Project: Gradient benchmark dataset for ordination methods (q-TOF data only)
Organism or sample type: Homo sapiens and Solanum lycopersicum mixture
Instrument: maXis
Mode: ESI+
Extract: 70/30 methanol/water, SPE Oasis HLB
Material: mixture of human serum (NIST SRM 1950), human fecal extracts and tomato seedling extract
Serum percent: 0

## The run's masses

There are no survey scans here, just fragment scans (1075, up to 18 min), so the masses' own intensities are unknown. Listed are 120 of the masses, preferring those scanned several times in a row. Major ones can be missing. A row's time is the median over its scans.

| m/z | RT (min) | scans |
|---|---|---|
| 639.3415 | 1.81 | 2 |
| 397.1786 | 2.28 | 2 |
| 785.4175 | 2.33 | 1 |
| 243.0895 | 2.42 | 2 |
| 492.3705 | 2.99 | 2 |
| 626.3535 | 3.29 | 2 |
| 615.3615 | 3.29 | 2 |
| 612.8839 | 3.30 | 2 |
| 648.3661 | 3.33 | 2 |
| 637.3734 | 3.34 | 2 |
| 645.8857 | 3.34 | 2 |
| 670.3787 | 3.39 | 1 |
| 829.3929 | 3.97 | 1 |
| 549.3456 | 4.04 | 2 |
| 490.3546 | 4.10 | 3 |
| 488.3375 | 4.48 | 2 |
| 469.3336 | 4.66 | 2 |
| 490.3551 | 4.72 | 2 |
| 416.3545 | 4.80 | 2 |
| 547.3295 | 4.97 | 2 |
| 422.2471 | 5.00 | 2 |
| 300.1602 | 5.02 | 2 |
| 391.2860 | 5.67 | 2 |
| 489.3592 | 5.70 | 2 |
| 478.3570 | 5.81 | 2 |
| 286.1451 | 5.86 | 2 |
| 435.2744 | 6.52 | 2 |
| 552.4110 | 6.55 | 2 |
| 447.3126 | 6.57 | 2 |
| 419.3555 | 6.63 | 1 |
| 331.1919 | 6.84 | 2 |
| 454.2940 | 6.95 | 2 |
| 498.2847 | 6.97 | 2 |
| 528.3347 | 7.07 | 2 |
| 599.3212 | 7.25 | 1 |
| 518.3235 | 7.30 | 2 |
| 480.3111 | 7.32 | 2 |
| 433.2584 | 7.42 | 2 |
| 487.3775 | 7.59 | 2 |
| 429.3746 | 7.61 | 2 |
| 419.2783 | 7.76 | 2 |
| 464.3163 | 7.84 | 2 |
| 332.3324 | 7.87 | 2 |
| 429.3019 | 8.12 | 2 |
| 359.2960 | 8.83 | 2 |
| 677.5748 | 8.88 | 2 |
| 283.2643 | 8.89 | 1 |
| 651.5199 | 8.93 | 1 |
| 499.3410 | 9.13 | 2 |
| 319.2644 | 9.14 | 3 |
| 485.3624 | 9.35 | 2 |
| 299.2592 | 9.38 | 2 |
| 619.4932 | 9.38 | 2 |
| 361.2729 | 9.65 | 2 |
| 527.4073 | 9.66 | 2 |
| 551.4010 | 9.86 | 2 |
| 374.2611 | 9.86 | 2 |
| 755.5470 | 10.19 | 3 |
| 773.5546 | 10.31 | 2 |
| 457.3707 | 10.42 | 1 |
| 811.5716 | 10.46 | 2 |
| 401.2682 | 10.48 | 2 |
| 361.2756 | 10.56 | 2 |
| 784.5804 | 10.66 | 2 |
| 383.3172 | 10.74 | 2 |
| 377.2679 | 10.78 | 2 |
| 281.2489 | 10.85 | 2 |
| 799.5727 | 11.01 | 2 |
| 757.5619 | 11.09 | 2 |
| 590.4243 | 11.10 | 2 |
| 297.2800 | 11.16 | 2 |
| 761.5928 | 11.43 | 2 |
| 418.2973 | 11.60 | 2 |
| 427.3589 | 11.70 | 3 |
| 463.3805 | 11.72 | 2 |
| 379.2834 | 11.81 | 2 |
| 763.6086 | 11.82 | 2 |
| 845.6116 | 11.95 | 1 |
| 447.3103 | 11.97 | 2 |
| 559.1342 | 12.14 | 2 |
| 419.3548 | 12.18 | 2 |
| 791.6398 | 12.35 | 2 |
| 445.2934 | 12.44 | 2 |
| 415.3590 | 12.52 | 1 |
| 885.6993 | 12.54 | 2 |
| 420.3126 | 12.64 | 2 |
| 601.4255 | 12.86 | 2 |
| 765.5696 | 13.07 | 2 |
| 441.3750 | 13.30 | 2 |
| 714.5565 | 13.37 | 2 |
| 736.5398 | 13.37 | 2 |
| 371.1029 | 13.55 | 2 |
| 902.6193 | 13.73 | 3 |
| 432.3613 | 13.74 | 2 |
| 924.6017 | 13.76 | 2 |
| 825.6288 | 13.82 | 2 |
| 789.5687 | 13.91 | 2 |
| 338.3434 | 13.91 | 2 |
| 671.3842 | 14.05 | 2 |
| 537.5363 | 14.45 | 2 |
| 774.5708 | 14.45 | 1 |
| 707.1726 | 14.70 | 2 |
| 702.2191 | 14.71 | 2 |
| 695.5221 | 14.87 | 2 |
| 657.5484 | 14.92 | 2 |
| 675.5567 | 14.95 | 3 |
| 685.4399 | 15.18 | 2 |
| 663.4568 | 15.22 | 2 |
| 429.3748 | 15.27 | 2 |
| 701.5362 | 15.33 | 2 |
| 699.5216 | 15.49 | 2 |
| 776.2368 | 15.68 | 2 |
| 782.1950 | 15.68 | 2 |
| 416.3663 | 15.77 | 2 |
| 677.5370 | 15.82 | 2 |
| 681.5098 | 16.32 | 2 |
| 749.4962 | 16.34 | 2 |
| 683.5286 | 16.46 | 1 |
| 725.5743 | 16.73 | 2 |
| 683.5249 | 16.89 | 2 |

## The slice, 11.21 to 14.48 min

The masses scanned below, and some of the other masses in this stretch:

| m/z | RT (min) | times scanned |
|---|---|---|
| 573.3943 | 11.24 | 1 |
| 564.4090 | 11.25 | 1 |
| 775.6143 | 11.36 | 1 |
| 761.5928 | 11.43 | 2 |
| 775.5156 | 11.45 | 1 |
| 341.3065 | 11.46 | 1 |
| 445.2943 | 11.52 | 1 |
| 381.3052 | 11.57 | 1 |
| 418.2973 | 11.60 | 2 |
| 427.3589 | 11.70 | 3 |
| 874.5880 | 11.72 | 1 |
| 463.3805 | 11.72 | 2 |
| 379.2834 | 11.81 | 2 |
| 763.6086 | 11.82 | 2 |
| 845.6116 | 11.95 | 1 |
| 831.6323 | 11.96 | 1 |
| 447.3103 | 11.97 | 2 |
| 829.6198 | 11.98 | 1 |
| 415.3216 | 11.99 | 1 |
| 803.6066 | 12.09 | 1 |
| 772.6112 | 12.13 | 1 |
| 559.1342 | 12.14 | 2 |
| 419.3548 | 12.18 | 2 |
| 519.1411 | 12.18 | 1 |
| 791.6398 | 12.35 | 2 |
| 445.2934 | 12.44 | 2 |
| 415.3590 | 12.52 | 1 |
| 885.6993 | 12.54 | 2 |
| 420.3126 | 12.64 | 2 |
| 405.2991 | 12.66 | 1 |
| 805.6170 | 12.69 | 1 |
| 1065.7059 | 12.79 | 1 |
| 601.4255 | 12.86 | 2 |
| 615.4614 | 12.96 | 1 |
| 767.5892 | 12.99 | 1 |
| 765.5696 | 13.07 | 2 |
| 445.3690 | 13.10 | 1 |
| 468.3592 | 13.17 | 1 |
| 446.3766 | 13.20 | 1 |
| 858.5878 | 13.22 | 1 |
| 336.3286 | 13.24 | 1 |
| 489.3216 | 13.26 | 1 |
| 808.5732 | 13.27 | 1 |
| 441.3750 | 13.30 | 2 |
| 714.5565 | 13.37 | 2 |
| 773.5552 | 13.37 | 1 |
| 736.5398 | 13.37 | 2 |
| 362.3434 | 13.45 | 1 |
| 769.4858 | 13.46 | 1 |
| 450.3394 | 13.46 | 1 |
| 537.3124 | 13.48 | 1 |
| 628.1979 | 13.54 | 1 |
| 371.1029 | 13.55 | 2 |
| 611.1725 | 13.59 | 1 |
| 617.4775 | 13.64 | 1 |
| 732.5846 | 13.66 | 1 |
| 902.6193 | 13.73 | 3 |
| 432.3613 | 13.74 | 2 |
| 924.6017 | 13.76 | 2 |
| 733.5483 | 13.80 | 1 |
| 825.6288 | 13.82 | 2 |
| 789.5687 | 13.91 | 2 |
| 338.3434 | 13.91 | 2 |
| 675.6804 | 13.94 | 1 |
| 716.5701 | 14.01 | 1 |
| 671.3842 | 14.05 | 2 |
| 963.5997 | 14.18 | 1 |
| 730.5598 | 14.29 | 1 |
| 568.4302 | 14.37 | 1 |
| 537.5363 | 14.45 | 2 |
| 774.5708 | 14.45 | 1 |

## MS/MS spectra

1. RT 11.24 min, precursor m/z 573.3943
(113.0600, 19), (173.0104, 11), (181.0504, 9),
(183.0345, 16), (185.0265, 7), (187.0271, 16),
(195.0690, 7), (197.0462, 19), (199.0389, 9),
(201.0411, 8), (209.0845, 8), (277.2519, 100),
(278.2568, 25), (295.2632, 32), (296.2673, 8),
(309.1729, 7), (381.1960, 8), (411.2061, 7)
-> Fragments with one fitting formula: 113.0600 C6H9O2+.

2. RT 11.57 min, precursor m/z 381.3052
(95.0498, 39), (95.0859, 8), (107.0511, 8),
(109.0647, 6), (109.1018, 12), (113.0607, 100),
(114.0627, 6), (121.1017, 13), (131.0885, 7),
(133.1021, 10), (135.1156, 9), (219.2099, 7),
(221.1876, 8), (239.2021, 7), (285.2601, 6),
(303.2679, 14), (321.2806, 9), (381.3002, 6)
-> Fragments with one fitting formula: 121.1017 C9H13+, 109.1018 C8H13+, 109.0647 C7H9O+, 95.0859 C7H11+.

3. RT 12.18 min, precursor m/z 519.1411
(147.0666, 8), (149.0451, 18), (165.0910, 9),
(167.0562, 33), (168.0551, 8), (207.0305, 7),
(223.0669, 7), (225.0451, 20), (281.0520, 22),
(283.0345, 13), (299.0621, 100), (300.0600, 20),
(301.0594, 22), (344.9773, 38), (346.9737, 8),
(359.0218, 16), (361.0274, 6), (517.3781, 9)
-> Fragments with one fitting formula: 168.0551 C10H6N3+, 167.0562 C6H7N4O2+, 147.0666 C7H7N4+.

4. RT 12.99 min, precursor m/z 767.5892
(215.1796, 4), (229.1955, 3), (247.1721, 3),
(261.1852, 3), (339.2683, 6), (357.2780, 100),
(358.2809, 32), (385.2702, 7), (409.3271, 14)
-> C48H79O7+; most likely C48H78O7 as [M+H]+. No structure assigned. (p = 0.88). Class: Steroids and steroid derivatives.
Structure candidates for C48H78O7 [M+H]+, most likely first:
- 0.12 CC(CCC(=O)OC1CCC2(C)C(C1)CC(O)C1C2CCC2(C)C(C(C)CCC(=O)O)CCC12)C1CCC2C3C(O)CC4CC(O)CCC4(C)C3CCC12C
- 0.08 CC(CCC(=O)OC1CCC2(C)C(CCC3C2CC(O)C2(C)C(C(C)CCC(=O)O)CCC32)C1)C1CCC2C3CCC4CC(O)CCC4(C)C3CC(O)C12C
- 0.03 CC(CCC(=O)O)C1CCC2C3C(O)CC4CC(OC(=O)CCC(C)C5CCC6C7CCC8CC(O)CCC8(C)C7CC(O)C56C)CCC4(C)C3CCC12C
- 0.03 CC(CCC(=O)OC1CCC2(C)C(C1)CC(O)C1C2CCC2(C)C(C(C)CCC(=O)O)CCC12)C1CCC2C3CC(O)C4CC(O)CCC4(C)C3CCC12C
- 0.03 CC(CCC(=O)OC1CC2CC(O)CCC2(C)C2CCC3(C)C(C(C)CCC(=O)O)CCC3C12)C1CCC2C3C(O)CC4CC(O)CCC4(C)C3CCC12C
- 0.71 other
Peak formulas, by exact mass:
- 357.2780 C24H37O2+
- 339.2683 C24H35O+

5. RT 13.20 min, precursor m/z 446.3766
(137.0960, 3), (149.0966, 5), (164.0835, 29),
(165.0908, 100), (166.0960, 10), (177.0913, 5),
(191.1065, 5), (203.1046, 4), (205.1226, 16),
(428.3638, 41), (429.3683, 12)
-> Formula candidates: C27H48N3O2+ 0.53. Top candidate: [M+H]+ of C27H47N3O2. If C27H48N3O2+: peaks explained: 428.3638 C27H46N3O+, 205.1226 C13H17O2+, 191.1065 C12H15O2+, 177.0913 C11H13O2+, 165.0908 C10H13O2+, 149.0966 C10H13O+. Mass differences fit H2O to 428.3638.

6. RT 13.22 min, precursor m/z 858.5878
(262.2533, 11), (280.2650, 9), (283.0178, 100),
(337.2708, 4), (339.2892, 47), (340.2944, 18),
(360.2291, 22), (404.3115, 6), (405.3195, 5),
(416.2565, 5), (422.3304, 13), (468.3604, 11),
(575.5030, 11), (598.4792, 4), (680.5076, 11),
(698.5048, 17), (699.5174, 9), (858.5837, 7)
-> Ion formula probably C46H85NO11P+. A better scan would help confirm this. (p = 0.69).
Peak formulas, by exact mass:
- 858.5837 C46H85NO11P+ (precursor)
- 698.5048 C43H71O5P+•
- 598.4792 C31H69NO7P+
- 575.5030 C37H67O4+
- 468.3604 C27H51NO3P+
- 416.2565 C21H39NO5P+
- 360.2291 C18H35NO4P+
- 339.2892 C21H39O3+
- 262.2533 C18H32N+

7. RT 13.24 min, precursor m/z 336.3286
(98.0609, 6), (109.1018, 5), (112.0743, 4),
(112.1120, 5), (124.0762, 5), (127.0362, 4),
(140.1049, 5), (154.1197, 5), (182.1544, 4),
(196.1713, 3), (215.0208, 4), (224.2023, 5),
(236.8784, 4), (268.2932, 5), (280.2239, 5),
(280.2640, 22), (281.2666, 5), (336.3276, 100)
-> The ion is C22H42NO+. A better scan would help confirm this.

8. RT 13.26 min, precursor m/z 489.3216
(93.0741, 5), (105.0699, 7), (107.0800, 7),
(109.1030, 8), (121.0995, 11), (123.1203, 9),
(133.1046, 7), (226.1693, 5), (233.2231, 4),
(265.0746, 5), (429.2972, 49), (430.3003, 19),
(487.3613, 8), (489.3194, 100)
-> Ion formula probably C27H46NaO6+. A better scan would help confirm this. (p = 0.75).
Peak formulas, by exact mass:
- 489.3194 C27H46NaO6+ (precursor)
- 429.2972 C25H42NaO4+ (loss of C2H4O2)
- 105.0699 C8H9+

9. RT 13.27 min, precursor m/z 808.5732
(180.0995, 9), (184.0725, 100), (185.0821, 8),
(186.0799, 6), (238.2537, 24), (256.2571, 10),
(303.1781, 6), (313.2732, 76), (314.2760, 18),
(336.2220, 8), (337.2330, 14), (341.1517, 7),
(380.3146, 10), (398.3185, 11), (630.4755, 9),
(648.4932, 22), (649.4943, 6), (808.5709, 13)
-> Ion formula probably C42H83NO11P+. (p = 0.59).
Peak formulas, by exact mass:
- 808.5709 C42H83NO11P+ (precursor)
- 341.1517 C17H26O5P+
- 313.2732 C19H37O3+
- 238.2537 C16H32N+
- 184.0725 C5H15NO4P+

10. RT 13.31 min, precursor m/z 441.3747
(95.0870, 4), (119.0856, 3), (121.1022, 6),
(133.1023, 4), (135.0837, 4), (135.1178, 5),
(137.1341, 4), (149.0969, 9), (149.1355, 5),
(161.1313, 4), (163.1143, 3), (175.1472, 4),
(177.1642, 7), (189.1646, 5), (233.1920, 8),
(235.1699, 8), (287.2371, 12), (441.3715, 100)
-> The ion is C30H49O2+. A better scan would help confirm this. (p = 0.96).
Peak formulas, by exact mass:
- 441.3715 C30H49O2+ (precursor)
- 287.2371 C20H31O+ (loss of C10H18O)
- 235.1699 C15H23O2+
- 189.1646 C14H21+
- 177.1642 C13H21+
- 149.0969 C10H13O+
- 135.1178 C10H15+
- 121.1022 C9H13+
- 119.0856 C9H11+

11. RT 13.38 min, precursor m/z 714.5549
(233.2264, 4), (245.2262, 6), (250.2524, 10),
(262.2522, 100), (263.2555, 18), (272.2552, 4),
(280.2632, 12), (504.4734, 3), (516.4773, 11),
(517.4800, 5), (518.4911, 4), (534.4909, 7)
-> C40H76NO9+; most likely C40H75NO9 as [M+H]+. No structure assigned. (p = 0.99). Class: Sphingolipids.
Peak formulas, by exact mass:
- 516.4773 C34H62NO2+ (loss of C6H14O7)
- 280.2632 C18H34NO+
- 262.2522 C18H32N+
- 250.2524 C17H32N+
- 245.2262 C18H29+

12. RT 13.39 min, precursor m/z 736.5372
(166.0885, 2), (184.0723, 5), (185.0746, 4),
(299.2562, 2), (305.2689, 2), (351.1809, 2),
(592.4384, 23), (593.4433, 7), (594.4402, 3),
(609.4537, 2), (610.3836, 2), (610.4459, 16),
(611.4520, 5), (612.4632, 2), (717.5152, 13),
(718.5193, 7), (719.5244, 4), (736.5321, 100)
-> Comes out with scan 11, and together they fit one molecule, C40H75NO9, as [M+H]+ there and [M+Na]+ here. The ion is then C40H75NNaO9+.

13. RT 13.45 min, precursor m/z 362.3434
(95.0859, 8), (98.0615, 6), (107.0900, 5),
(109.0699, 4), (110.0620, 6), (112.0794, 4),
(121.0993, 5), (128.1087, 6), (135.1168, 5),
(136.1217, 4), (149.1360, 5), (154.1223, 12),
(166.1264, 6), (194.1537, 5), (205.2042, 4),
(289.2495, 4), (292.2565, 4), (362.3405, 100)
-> C24H44NO+; most likely C24H43NO as [M+H]+. No structure assigned.

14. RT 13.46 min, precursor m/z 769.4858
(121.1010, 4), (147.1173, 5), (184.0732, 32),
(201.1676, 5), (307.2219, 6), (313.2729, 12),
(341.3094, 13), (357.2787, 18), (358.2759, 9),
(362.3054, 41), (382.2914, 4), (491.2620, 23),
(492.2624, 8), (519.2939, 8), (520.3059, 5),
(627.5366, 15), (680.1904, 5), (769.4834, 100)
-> Fragments with one fitting formula: 147.1173 C11H15+, 121.1010 C9H13+.

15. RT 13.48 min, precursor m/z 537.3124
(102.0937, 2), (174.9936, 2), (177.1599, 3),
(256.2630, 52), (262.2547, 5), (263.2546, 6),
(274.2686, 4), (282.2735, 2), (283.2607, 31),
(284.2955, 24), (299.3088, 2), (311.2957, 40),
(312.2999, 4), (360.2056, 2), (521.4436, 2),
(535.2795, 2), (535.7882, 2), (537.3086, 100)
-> Ion formula probably C31H47NaO4P+. This ion alone may not settle the call.

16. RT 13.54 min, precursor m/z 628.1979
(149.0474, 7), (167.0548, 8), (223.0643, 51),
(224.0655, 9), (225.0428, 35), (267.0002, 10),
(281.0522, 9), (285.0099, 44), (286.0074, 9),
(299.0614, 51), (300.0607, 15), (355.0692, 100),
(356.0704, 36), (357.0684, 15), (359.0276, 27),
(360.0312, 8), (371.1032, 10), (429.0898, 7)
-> Reads as siloxane background ion. (p = 0.95)

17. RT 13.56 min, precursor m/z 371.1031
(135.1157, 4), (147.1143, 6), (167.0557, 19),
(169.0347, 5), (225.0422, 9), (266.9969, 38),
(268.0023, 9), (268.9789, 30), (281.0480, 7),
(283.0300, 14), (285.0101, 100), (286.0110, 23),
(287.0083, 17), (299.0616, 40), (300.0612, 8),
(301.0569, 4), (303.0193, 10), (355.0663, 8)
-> Reads as siloxane background ion. (p = 0.95)

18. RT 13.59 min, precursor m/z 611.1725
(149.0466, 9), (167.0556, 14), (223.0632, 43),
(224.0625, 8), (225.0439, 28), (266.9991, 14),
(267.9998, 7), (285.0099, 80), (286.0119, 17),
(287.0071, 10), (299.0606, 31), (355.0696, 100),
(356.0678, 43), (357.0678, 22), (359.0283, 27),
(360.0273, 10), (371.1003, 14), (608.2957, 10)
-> Reads as siloxane background ion. (p = 0.95)

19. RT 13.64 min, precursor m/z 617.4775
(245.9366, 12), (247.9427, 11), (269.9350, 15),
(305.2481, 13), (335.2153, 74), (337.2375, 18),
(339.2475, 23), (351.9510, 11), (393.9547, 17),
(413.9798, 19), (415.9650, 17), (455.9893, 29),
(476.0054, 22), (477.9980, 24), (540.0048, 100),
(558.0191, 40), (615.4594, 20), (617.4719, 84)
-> Ion formula probably C36H66NaO6+. A better scan would help confirm this. Much of the strong signal is not assigned to this ion.

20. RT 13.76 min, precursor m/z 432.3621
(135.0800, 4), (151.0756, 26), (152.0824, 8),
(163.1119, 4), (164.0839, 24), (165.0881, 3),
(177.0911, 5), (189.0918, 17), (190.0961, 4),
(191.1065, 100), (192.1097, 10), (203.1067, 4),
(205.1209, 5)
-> Formula candidates: C24H51NO3P+ 0.11. Fragments with one fitting formula: 151.0756 C9H11O2+.

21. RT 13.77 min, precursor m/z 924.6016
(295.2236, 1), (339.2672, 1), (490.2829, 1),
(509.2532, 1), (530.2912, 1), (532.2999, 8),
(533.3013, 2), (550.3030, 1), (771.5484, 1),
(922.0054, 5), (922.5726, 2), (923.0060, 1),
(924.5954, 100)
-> Ion formula probably C50H87NO12P+. A better scan would help confirm this.

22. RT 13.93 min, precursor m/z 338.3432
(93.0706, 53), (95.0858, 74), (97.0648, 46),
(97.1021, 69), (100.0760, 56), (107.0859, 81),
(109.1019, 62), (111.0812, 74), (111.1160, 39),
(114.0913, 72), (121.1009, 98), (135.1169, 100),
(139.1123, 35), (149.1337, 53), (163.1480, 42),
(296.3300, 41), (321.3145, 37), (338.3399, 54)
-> C22H44NO+; most likely C22H43NO as [M+H]+. No structure assigned. (p = 0.98). Class: Fatty Acyls.
Peak formulas, by exact mass:
- 338.3399 C22H44NO+ (precursor)
- 321.3145 C22H41O+ (loss of NH3)
- 163.1480 C12H19+
- 139.1123 C9H15O+ (loss of C13H29N)
- 135.1169 C10H15+
- 121.1009 C9H13+
- 114.0913 C6H12NO+
- 111.1160 C8H15+
- 111.0812 C7H11O+
- 109.1019 C8H13+
- 107.0859 C8H11+
- 100.0760 C5H10NO+
- 97.1021 C7H13+
- 97.0648 C6H9O+
- 95.0858 C7H11+
- 93.0706 C7H9+

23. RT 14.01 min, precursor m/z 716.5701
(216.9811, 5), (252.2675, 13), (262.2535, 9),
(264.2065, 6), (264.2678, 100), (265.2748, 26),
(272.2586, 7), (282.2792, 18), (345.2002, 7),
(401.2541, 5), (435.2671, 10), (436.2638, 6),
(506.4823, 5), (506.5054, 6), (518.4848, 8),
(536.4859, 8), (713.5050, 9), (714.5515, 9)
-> C40H78NO9+; most likely C40H77NO9 as [M+H]+. No structure assigned. (p = 0.83). Class: Sphingolipids.
Peak formulas, by exact mass:
- 401.2541 C21H37O7+
- 282.2792 C18H36NO+
- 272.2586 C16H34NO2+
- 264.2678 C18H34N+
- 262.2535 C18H32N+

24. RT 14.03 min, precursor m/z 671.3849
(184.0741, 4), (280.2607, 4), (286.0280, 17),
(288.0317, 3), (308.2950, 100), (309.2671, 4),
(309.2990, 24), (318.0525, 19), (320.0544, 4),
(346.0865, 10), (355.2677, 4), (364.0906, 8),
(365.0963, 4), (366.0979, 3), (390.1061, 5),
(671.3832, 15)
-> Ion formula probably C38H56ClN2O6+. (p = 0.57).
Structure candidates for C38H55ClN2O6 [M+H]+, most likely first:
- 0.21 CCCCCCCCC=CCCCCCCCC(=O)NCCOCc1nc(C)c(C(=O)OC)c(-c2ccccc2Cl)c1C(=O)OCC (in silico)
- 0.79 other
Peak formulas, by exact mass:
- 671.3832 C38H56ClN2O6+ (precursor)
- 318.0525 C16H13ClNO4+
- 308.2950 C20H38NO+

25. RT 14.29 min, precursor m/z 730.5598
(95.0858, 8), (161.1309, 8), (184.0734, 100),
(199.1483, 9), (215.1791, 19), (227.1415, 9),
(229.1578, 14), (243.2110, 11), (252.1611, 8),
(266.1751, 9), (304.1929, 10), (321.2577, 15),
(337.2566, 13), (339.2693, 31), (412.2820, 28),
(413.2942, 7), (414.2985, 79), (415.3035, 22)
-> Fragments with one fitting formula: 95.0858 C7H11+.

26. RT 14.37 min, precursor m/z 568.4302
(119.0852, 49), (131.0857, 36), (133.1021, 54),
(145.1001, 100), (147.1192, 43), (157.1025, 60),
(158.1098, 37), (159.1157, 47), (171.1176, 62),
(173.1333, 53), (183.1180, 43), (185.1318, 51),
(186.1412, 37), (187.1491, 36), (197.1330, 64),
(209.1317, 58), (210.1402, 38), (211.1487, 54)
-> Fragments with one fitting formula: 131.0857 C10H11+, 119.0852 C9H11+.

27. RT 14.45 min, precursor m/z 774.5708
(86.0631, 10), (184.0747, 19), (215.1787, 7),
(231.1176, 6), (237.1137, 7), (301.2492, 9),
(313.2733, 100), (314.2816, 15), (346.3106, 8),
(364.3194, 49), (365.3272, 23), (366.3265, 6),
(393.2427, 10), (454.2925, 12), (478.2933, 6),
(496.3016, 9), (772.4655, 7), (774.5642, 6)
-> Tentatively the lipid PS O-36:2 (C42H80NO9P, [M+H]+). (p = 0.53).
Peak formulas, by exact mass:
- 774.5642 C42H81NO9P+ (precursor)
- 478.2933 C23H45NO7P+
- 454.2925 C21H45NO7P+
- 393.2427 C26H33O3+
- 346.3106 C23H40NO+
- 313.2733 C19H37O3+
- 231.1176 C18H15+
- 215.1787 C16H23+

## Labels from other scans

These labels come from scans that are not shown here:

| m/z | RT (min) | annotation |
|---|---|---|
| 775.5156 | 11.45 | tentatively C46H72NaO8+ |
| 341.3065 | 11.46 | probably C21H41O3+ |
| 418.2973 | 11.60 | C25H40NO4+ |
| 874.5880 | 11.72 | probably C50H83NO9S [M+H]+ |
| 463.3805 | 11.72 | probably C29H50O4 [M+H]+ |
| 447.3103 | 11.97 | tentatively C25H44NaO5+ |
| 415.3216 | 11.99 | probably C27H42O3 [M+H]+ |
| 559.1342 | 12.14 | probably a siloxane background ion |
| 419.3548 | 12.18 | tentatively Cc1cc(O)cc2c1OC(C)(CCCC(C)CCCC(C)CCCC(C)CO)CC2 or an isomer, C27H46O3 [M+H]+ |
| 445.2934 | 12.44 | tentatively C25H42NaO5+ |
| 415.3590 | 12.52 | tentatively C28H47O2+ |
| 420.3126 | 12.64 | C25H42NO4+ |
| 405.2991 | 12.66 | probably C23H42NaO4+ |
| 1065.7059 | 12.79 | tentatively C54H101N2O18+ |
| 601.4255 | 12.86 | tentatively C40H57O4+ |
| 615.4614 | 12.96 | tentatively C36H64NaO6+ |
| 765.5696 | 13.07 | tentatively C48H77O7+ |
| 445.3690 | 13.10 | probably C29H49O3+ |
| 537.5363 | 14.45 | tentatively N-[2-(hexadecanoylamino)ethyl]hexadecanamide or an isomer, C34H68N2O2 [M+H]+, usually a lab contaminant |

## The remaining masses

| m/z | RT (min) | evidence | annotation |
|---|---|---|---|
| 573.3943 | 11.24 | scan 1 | unlabelled |
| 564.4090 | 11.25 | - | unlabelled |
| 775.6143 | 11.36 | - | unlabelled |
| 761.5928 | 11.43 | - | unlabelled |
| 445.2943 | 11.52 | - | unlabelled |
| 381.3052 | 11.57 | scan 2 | unlabelled |
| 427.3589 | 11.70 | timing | probably [M+H-2H2O]+ of the molecule that gives 463.3805 (C29H50O4) |
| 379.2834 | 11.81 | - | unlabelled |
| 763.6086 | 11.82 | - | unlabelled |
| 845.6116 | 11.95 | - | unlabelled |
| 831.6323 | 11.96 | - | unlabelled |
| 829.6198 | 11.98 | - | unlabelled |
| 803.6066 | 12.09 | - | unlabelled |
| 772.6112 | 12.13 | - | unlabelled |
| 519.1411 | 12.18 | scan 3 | unlabelled |
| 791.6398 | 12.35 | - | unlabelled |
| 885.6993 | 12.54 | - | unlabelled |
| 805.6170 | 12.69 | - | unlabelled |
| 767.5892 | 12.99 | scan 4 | probably C48H78O7 [M+H]+ |
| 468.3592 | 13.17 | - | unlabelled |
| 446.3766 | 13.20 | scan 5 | unlabelled |
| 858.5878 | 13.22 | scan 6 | tentatively C46H85NO11P+ |
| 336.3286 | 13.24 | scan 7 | probably C22H42NO+ |
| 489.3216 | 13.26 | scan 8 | tentatively C27H46NaO6+ |
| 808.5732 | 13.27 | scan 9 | tentatively C42H83NO11P+ |
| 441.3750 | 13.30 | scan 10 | probably C30H49O2+ |
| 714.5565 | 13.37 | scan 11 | probably C40H75NO9 [M+H]+ |
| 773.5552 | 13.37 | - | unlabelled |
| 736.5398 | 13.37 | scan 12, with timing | probably [M+Na]+ of the molecule that gives 714.5565 (C40H75NO9) |
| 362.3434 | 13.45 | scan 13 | probably C24H43NO [M+H]+ |
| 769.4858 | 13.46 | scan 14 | unlabelled |
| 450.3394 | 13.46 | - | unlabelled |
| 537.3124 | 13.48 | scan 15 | tentatively C31H47NaO4P+ |
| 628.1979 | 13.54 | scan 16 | probably a siloxane background ion |
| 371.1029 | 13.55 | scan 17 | probably a siloxane background ion |
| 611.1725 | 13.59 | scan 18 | probably a siloxane background ion |
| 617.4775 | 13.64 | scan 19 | tentatively C36H66NaO6+ (the spectrum may be mixed) |
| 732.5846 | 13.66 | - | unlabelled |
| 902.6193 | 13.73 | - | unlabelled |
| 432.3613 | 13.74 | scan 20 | unlabelled |
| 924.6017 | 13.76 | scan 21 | tentatively C50H87NO12P+ |
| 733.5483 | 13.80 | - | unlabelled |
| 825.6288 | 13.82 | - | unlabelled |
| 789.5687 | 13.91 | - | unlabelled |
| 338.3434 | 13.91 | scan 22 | probably C22H43NO [M+H]+ |
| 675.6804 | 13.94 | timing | probably [2M+H]+ of the molecule that gives 338.3434 (C22H43NO) |
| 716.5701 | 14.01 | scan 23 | probably C40H77NO9 [M+H]+ |
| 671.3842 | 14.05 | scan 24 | tentatively C38H56ClN2O6+ |
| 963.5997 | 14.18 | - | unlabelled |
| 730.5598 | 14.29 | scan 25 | unlabelled |
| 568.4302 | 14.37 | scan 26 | unlabelled |
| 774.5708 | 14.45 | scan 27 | tentatively PS O-36:2, C42H80NO9P [M+H]+ |

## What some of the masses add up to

- At 11.72 min, 2 masses probably come from one molecule, C29H50O4: 463.3805 [M+H]+ and 427.3589 [M+H-2H2O]+.
- At 13.37 min, 2 masses probably come from one molecule, C40H75NO9: 714.5565 [M+H]+ and 736.5398 [M+Na]+.
- At 13.91 min, 2 masses probably come from one molecule, C22H43NO: 338.3434 [M+H]+ and 675.6804 [2M+H]+.